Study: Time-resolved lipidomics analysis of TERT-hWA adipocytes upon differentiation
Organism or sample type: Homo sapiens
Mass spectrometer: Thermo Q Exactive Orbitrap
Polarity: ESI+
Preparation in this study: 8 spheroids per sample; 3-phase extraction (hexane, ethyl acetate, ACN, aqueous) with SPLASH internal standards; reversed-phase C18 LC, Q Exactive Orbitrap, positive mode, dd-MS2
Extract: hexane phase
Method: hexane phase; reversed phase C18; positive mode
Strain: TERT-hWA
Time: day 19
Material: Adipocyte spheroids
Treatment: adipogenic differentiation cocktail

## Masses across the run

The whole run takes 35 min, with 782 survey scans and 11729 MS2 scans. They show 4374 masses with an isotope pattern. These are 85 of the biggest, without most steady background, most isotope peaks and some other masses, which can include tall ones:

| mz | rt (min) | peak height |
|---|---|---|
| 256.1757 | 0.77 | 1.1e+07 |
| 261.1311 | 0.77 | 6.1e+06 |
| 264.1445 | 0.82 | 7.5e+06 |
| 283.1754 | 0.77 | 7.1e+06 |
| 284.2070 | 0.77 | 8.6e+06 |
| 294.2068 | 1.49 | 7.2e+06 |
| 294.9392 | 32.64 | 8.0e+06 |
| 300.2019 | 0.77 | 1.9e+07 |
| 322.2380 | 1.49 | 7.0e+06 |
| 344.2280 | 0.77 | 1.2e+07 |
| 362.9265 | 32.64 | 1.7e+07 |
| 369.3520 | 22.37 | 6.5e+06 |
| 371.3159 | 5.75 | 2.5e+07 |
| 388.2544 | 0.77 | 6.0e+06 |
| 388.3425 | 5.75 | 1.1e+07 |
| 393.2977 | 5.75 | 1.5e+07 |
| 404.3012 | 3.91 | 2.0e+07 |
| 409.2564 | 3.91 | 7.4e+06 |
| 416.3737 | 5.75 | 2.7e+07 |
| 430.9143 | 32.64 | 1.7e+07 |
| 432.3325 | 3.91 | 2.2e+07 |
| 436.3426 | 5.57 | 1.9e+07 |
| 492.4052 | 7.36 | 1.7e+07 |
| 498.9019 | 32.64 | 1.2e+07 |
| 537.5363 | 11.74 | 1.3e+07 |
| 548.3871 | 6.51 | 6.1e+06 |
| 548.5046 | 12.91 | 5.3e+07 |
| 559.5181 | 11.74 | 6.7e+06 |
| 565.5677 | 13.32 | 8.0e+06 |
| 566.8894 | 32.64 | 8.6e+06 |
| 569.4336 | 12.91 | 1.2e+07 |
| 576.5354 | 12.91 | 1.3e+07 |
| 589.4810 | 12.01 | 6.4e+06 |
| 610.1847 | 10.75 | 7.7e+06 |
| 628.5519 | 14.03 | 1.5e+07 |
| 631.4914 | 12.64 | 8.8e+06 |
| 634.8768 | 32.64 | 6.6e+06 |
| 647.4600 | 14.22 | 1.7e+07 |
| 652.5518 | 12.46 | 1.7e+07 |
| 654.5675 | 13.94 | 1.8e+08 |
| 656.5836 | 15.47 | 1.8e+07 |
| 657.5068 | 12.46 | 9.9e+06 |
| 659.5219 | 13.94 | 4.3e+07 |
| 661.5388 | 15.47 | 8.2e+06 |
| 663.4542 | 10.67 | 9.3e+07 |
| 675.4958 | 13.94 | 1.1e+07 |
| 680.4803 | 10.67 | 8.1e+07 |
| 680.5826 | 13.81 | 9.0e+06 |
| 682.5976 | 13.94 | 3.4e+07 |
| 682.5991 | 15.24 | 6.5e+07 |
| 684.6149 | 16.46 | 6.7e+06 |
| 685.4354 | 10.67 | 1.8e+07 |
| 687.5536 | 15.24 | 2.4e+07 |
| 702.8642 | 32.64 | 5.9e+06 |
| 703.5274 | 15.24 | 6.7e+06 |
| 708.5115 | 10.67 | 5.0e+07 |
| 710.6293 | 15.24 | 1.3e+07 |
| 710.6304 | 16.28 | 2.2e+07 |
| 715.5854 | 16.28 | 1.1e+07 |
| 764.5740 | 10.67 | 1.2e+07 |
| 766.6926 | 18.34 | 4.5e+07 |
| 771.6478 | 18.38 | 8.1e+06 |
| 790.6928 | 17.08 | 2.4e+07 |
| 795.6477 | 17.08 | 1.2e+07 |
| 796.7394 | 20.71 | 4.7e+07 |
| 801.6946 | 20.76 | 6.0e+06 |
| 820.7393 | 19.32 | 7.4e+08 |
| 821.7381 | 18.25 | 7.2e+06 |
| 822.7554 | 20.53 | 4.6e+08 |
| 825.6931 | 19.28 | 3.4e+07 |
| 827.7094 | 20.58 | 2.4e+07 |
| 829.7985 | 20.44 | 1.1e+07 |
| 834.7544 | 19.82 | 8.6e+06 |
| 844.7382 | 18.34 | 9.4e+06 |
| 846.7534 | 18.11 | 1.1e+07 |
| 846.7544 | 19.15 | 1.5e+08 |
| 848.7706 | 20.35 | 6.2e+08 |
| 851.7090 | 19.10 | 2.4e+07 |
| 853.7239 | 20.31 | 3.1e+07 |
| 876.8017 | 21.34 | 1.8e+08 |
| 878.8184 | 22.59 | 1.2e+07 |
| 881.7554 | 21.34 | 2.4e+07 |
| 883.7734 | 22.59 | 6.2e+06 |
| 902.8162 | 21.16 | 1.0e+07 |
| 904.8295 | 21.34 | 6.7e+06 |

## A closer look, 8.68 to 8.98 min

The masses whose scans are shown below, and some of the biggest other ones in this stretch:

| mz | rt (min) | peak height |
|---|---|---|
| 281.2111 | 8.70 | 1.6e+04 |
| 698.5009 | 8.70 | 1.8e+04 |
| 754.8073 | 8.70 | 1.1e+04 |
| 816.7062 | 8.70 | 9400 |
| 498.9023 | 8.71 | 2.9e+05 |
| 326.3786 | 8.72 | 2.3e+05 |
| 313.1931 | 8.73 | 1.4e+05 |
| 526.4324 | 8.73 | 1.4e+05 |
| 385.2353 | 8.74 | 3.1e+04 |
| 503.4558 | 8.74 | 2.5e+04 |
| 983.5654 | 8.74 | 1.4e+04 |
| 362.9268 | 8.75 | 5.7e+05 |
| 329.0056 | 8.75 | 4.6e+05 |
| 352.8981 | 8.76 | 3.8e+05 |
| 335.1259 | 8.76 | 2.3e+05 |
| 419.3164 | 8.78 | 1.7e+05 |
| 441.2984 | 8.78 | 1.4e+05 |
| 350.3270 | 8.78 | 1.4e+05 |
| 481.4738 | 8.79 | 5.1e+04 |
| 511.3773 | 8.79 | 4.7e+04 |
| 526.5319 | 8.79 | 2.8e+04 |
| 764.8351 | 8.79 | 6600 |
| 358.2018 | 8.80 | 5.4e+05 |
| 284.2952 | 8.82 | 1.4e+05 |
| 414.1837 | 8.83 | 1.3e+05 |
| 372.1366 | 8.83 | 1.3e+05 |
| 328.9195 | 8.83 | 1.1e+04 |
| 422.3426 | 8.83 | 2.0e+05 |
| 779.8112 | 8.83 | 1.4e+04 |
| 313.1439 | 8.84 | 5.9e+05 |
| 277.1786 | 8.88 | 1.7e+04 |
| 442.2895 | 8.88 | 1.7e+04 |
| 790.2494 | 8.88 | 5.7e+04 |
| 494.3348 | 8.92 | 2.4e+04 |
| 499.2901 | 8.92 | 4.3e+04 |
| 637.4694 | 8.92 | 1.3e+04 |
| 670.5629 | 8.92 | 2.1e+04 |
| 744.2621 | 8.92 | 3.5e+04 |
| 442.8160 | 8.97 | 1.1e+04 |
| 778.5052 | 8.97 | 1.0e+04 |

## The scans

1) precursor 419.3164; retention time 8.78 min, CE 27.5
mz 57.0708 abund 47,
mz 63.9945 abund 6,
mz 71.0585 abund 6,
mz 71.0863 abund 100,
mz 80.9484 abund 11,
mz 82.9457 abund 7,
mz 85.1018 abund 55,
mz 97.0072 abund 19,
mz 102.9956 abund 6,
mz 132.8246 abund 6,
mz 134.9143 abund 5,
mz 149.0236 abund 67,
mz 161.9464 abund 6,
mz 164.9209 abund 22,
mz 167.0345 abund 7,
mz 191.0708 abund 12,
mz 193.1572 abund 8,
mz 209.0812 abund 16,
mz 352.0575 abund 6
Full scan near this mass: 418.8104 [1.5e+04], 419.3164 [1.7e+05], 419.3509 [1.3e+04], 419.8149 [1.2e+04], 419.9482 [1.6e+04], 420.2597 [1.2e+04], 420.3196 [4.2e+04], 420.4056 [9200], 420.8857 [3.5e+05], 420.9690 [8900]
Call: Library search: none. Candidate ion formulas, none certain: C26H43O4+ 0.87. Top candidate: [M+H]+ of C26H42O4. Under C26H43O4+: fragments: 209.0812 C11H13O4+, 191.0708 C11H11O3+, 167.0345 C8H7O4+, 149.0236 C8H5O3+, 85.1018 C6H13+, 71.0863 C5H11+, 57.0708 C4H9+.

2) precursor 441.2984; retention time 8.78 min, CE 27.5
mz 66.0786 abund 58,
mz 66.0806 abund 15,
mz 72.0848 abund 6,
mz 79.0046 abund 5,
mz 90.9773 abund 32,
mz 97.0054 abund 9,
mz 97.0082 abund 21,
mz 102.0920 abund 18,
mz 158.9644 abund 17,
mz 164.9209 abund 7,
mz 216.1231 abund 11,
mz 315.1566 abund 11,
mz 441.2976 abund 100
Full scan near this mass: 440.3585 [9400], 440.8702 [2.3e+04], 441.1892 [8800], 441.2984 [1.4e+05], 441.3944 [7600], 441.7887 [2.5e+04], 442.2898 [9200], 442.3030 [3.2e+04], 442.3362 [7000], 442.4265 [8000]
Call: The ion is C26H42NaO4+. A better scan would help confirm this. Some main peaks are unassigned, so the spectrum may be mixed.

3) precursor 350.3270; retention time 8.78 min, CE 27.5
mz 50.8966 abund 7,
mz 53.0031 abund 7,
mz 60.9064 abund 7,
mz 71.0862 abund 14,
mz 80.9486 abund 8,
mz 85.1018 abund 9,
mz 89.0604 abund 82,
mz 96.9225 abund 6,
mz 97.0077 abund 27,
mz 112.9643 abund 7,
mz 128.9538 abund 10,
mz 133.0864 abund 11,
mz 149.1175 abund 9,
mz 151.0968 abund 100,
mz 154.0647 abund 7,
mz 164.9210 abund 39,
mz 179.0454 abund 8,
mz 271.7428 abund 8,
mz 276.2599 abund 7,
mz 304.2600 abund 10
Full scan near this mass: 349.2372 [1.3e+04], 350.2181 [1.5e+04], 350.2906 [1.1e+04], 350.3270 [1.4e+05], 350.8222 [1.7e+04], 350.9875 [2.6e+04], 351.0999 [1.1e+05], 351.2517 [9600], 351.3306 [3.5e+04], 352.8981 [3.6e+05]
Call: C19H44NO4+; most likely C19H40O4 as [M+NH4]+. No structure assigned. Estimated probability 0.89.
Candidates for C19H40O4 [M+NH4]+, with the chance of each:
  0.49 2-[2-(2-tridecoxyethoxy)ethoxy]ethanol, CCCCCCCCCCCCCOCCOCCOCCO
  0.05 2-[2-(2-tridecan-2-yloxyethoxy)ethoxy]ethanol, CCCCCCCCCCCC(C)OCCOCCOCCO
  0.46 something else
Annotated peaks:
  m/z 53.0031 C3HO+
  m/z 71.0862 C5H11+
  m/z 85.1018 C6H13+
  m/z 149.1175 C7H17O3+
  m/z 151.0968 C6H15O4+

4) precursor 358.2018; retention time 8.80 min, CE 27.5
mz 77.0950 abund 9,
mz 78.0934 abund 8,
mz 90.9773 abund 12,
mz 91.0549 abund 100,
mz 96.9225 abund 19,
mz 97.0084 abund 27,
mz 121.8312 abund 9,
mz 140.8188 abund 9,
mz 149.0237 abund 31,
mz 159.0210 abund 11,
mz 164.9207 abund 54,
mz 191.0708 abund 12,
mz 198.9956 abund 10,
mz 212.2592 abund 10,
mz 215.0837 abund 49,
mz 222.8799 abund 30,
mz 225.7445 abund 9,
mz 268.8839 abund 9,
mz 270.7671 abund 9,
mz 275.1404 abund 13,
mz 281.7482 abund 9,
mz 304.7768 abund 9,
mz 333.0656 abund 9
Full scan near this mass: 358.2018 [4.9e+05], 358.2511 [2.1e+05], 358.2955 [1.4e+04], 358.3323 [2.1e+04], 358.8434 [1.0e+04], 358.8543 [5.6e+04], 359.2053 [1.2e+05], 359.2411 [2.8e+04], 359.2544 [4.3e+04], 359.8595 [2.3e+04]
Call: Ion formula probably C21H28NO4+. The call may need more than this one scan. Some main peaks are unassigned, so the spectrum may be mixed.

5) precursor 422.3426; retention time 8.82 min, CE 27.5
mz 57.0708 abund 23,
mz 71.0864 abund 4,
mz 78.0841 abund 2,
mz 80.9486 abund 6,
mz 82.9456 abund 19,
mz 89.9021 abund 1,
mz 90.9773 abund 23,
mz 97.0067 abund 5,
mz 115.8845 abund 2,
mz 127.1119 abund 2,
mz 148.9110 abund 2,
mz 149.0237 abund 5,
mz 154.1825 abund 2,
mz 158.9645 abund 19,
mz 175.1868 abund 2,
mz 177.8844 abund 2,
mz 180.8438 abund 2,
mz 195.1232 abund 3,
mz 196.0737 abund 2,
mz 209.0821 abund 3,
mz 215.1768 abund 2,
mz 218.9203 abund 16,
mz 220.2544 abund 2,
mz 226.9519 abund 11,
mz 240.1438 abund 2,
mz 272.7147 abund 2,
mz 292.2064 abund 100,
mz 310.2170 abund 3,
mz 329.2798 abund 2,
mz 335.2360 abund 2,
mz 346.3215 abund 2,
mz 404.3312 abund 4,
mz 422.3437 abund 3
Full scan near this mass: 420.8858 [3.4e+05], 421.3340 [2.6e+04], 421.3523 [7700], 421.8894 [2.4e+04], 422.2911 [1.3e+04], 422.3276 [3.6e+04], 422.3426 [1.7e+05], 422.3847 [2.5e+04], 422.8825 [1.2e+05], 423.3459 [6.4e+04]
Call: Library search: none. Candidate ion formulas, none certain: C29H44NO+ 0.80. Top candidate: [M+H]+ of C29H43NO. Under C29H44NO+: assigned ions: 292.2064 C21H26N+, 71.0864 C5H11+, 57.0708 C4H9+.

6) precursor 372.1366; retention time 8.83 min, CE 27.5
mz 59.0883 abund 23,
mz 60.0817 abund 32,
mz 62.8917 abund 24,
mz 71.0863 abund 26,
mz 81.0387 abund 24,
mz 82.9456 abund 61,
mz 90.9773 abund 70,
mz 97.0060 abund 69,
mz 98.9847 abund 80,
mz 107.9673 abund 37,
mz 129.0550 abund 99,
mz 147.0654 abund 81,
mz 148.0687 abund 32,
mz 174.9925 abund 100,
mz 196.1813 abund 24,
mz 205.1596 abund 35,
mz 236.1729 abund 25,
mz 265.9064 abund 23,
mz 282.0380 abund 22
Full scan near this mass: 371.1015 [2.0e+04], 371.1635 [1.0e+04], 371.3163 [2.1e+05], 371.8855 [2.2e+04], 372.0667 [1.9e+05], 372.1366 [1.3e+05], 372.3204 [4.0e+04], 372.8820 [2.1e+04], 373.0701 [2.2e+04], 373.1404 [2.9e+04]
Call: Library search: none. No confident formula. Small ions: 129.0550 C6H9O3+, 71.0863 C5H11+. The spectrum may be mixed.

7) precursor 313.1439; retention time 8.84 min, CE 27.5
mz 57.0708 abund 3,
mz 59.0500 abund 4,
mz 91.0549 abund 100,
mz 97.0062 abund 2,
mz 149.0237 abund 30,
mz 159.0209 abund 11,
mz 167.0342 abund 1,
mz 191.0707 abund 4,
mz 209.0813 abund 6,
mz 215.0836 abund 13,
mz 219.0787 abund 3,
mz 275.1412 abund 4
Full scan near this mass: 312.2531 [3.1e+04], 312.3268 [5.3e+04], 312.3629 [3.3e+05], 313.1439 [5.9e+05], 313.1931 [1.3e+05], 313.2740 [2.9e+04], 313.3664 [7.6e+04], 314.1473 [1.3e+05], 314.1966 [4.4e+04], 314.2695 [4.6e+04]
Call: [M+H]+ of C19H20O4; probably Benzyl butyl phthalate, CCCCOC(=O)c1ccccc1C(=O)OCc1ccccc1 or a near isomer. Estimated probability 0.83.
Annotated peaks:
  m/z 91.0549 C7H7+
  m/z 149.0237 C8H5O3+
  m/z 191.0707 C11H11O3+
  m/z 209.0813 C11H13O4+

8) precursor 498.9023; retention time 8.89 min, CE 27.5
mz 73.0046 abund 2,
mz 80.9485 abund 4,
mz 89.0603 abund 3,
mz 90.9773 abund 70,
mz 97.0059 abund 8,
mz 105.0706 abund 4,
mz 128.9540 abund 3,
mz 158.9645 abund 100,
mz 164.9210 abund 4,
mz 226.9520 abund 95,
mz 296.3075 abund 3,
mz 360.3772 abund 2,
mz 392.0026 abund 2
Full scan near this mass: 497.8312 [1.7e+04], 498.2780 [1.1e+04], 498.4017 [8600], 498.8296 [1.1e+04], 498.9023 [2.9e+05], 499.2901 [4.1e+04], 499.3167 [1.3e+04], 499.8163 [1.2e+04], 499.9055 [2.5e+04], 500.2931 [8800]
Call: Likely salt cluster ion. Estimated probability 0.96.

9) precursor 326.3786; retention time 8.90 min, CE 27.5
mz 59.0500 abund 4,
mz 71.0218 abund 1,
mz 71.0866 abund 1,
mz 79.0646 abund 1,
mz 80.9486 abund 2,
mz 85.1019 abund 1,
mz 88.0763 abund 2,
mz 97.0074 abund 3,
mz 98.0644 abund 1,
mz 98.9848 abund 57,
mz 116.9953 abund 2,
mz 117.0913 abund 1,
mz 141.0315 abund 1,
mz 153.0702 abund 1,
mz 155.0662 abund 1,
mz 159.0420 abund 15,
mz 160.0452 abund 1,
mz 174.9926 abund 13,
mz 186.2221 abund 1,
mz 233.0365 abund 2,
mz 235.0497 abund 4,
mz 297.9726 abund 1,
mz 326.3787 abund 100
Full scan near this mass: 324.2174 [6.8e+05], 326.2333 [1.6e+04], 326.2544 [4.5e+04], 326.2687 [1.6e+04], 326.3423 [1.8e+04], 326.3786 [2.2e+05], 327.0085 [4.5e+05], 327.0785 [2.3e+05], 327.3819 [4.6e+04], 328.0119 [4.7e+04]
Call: Ion formula probably C22H48N+.

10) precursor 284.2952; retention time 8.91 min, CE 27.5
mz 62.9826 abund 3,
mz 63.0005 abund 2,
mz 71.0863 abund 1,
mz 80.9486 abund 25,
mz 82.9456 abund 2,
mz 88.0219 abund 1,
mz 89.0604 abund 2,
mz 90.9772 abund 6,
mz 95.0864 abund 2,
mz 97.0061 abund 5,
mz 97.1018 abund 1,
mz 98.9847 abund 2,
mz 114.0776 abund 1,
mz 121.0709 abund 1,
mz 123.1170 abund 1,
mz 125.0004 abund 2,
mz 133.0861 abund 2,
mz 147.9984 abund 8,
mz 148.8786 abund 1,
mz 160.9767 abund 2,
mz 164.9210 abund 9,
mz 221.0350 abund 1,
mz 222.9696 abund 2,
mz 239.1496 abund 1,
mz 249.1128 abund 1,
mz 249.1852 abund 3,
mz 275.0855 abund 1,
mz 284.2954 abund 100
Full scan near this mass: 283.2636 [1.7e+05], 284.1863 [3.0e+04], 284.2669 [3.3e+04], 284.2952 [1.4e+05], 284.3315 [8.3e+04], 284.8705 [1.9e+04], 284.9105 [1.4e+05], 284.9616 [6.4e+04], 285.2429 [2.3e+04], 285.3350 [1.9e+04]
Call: Ion formula probably C18H38NO+. The call may need more than this one scan. The spectrum may be mixed.

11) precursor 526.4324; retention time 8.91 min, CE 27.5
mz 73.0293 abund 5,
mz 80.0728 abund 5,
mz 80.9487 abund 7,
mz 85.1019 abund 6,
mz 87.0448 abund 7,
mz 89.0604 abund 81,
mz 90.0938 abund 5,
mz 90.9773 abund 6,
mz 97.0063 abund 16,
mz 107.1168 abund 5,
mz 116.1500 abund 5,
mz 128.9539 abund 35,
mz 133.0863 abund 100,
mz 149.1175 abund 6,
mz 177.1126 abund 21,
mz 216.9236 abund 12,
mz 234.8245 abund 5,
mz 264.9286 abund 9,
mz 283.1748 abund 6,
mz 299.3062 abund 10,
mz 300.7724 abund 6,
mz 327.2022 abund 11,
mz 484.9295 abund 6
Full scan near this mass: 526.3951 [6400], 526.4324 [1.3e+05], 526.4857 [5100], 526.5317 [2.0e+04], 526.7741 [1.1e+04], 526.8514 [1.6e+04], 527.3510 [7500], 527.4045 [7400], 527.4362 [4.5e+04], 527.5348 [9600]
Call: Ion formula probably C27H60NO8+. The call may need more than this one scan. Estimated probability 0.69.
Candidates for C27H56O8 [M+NH4]+, with the chance of each:
  0.28 CCCCCCCCCCCCCOCCOCCOCCOCCOCCOCCOCCO
  0.03 CC(C)CCCCCCCCCCOCCOCCOCCOCCOCCOCCOCCO
  0.69 something else
Annotated peaks:
  m/z 73.0293 C3H5O2+
  m/z 85.1019 C6H13+
  m/z 87.0448 C4H7O2+
  m/z 149.1175 C7H17O3+
  m/z 327.2022 C14H31O8+

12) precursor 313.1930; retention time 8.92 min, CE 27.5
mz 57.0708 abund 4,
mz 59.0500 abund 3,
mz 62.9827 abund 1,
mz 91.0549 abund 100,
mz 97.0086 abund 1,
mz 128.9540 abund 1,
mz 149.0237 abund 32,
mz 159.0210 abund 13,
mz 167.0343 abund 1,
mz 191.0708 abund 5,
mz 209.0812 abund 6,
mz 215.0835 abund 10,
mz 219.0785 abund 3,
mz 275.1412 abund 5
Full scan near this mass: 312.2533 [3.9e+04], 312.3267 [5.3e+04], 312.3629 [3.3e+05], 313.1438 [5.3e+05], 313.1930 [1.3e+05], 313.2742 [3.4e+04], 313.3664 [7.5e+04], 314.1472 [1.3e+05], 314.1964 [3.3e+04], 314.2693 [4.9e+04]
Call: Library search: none. Candidate ion formulas, none certain: C17H30O3P+ 0.36. Small ions: 91.0549 C7H7+. The spectrum may be mixed.

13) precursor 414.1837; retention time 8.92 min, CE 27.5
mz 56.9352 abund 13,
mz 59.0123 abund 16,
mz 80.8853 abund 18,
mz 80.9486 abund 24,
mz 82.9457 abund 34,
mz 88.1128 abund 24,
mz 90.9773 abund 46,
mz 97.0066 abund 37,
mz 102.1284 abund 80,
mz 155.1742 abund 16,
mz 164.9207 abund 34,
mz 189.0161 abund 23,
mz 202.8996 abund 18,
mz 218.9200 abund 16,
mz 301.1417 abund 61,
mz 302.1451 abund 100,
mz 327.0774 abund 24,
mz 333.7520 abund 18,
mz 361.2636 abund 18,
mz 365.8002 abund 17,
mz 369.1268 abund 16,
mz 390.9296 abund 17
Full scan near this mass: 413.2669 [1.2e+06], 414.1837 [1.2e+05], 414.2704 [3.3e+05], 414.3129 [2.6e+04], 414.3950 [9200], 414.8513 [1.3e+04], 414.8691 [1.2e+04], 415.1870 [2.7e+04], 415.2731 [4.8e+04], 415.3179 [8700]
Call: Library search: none. No confident formula. Small ions: 102.1284 C6H16N+, 88.1128 C5H14N+. The spectrum may be mixed.

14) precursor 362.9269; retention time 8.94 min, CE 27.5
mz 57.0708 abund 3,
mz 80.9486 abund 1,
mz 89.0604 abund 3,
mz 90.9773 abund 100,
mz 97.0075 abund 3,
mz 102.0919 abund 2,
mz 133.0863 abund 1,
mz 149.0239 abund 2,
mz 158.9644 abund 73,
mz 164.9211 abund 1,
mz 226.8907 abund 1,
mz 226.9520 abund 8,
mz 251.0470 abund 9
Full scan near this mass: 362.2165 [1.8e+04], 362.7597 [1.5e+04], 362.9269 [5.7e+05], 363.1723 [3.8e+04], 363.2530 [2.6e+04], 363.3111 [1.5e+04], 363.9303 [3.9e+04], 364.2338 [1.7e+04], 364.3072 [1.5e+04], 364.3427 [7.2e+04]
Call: Likely salt cluster ion. Estimated probability 0.94.

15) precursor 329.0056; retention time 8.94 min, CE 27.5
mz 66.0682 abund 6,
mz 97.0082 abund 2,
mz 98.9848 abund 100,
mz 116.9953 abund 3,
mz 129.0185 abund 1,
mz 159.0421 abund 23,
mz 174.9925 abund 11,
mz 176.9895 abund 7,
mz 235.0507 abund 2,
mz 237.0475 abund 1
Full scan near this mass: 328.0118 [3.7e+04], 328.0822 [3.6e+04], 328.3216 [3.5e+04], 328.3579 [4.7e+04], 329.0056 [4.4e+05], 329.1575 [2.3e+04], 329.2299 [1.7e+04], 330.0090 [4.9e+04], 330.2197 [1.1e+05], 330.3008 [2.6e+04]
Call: Ion formula probably C9H19Cl3O4P+. What was isolated is the M+2 isotope of that ion.

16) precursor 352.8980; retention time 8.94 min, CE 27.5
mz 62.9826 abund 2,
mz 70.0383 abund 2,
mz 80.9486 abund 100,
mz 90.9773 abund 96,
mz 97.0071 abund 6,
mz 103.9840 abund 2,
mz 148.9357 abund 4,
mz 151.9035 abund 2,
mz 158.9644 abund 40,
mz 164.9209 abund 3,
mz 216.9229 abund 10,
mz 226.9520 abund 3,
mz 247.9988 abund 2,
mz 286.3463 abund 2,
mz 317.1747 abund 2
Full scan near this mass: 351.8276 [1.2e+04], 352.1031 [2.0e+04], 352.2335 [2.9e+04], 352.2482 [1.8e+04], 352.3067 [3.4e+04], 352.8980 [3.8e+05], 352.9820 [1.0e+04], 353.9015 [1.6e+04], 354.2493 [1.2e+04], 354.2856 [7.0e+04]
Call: Likely inorganic or metal-containing ion. Estimated probability 0.80.

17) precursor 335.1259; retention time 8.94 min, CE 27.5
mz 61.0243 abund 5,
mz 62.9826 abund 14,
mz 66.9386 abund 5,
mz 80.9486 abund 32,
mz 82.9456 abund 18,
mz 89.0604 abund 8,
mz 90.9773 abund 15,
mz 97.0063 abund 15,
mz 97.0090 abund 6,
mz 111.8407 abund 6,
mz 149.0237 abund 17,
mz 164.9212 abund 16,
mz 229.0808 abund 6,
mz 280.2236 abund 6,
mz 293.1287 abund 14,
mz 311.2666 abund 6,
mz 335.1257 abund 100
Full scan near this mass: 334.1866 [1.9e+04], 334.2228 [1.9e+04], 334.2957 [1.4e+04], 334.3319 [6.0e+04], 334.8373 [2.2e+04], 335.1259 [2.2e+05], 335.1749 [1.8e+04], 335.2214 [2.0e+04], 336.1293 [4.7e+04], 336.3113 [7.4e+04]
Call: The ion is C19H20NaO4+. Another ion of the same compound would help confirm this.

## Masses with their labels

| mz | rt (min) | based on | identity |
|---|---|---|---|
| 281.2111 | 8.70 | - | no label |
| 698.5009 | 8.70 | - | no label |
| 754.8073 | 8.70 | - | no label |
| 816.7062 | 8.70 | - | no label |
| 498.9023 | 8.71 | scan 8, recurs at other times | probably a salt cluster ion (perhaps background, or a peak's tail) |
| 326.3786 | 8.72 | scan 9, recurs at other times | tentatively C22H48N+ (perhaps background, or a peak's tail) |
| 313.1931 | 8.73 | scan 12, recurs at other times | no label (perhaps background, or a peak's tail) |
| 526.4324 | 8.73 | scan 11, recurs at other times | tentatively C27H60NO8+ (perhaps background, or a peak's tail) |
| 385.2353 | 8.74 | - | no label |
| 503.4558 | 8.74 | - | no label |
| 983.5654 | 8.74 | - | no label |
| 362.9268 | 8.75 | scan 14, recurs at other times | probably a salt cluster ion (perhaps background, or a peak's tail) |
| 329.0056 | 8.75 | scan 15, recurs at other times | perhaps an isotope peak of C9H19Cl3O4P+ (perhaps background, or a peak's tail) |
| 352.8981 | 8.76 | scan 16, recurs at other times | probably an inorganic or metal-containing ion (perhaps background, or a peak's tail) |
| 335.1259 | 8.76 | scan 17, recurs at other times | probably C19H20NaO4+ (perhaps background, or a peak's tail) |
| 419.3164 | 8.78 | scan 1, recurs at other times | no label (perhaps background, or a peak's tail) |
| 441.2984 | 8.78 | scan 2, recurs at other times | probably C26H42NaO4+ (the spectrum may be mixed) (perhaps background, or a peak's tail) |
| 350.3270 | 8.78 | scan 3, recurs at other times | probably C19H40O4 [M+NH4]+ (perhaps background, or a peak's tail) |
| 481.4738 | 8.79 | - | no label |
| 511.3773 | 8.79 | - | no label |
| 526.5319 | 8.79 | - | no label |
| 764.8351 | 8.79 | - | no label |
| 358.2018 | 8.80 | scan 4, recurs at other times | tentatively C21H28NO4+ (the spectrum may be mixed) (perhaps background, or a peak's tail) |
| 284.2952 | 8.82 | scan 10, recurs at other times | tentatively C18H38NO+ (the spectrum may be mixed) (perhaps background, or a peak's tail) |
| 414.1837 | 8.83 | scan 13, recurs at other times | no label (perhaps background, or a peak's tail) |
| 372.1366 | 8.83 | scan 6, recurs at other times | no label (perhaps background, or a peak's tail) |
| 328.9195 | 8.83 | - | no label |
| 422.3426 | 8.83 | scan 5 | no label |
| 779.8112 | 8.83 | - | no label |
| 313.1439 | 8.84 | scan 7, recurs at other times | likely Benzyl butyl phthalate or an isomer, C19H20O4 [M+H]+, usually a lab contaminant (perhaps background, or a peak's tail) |
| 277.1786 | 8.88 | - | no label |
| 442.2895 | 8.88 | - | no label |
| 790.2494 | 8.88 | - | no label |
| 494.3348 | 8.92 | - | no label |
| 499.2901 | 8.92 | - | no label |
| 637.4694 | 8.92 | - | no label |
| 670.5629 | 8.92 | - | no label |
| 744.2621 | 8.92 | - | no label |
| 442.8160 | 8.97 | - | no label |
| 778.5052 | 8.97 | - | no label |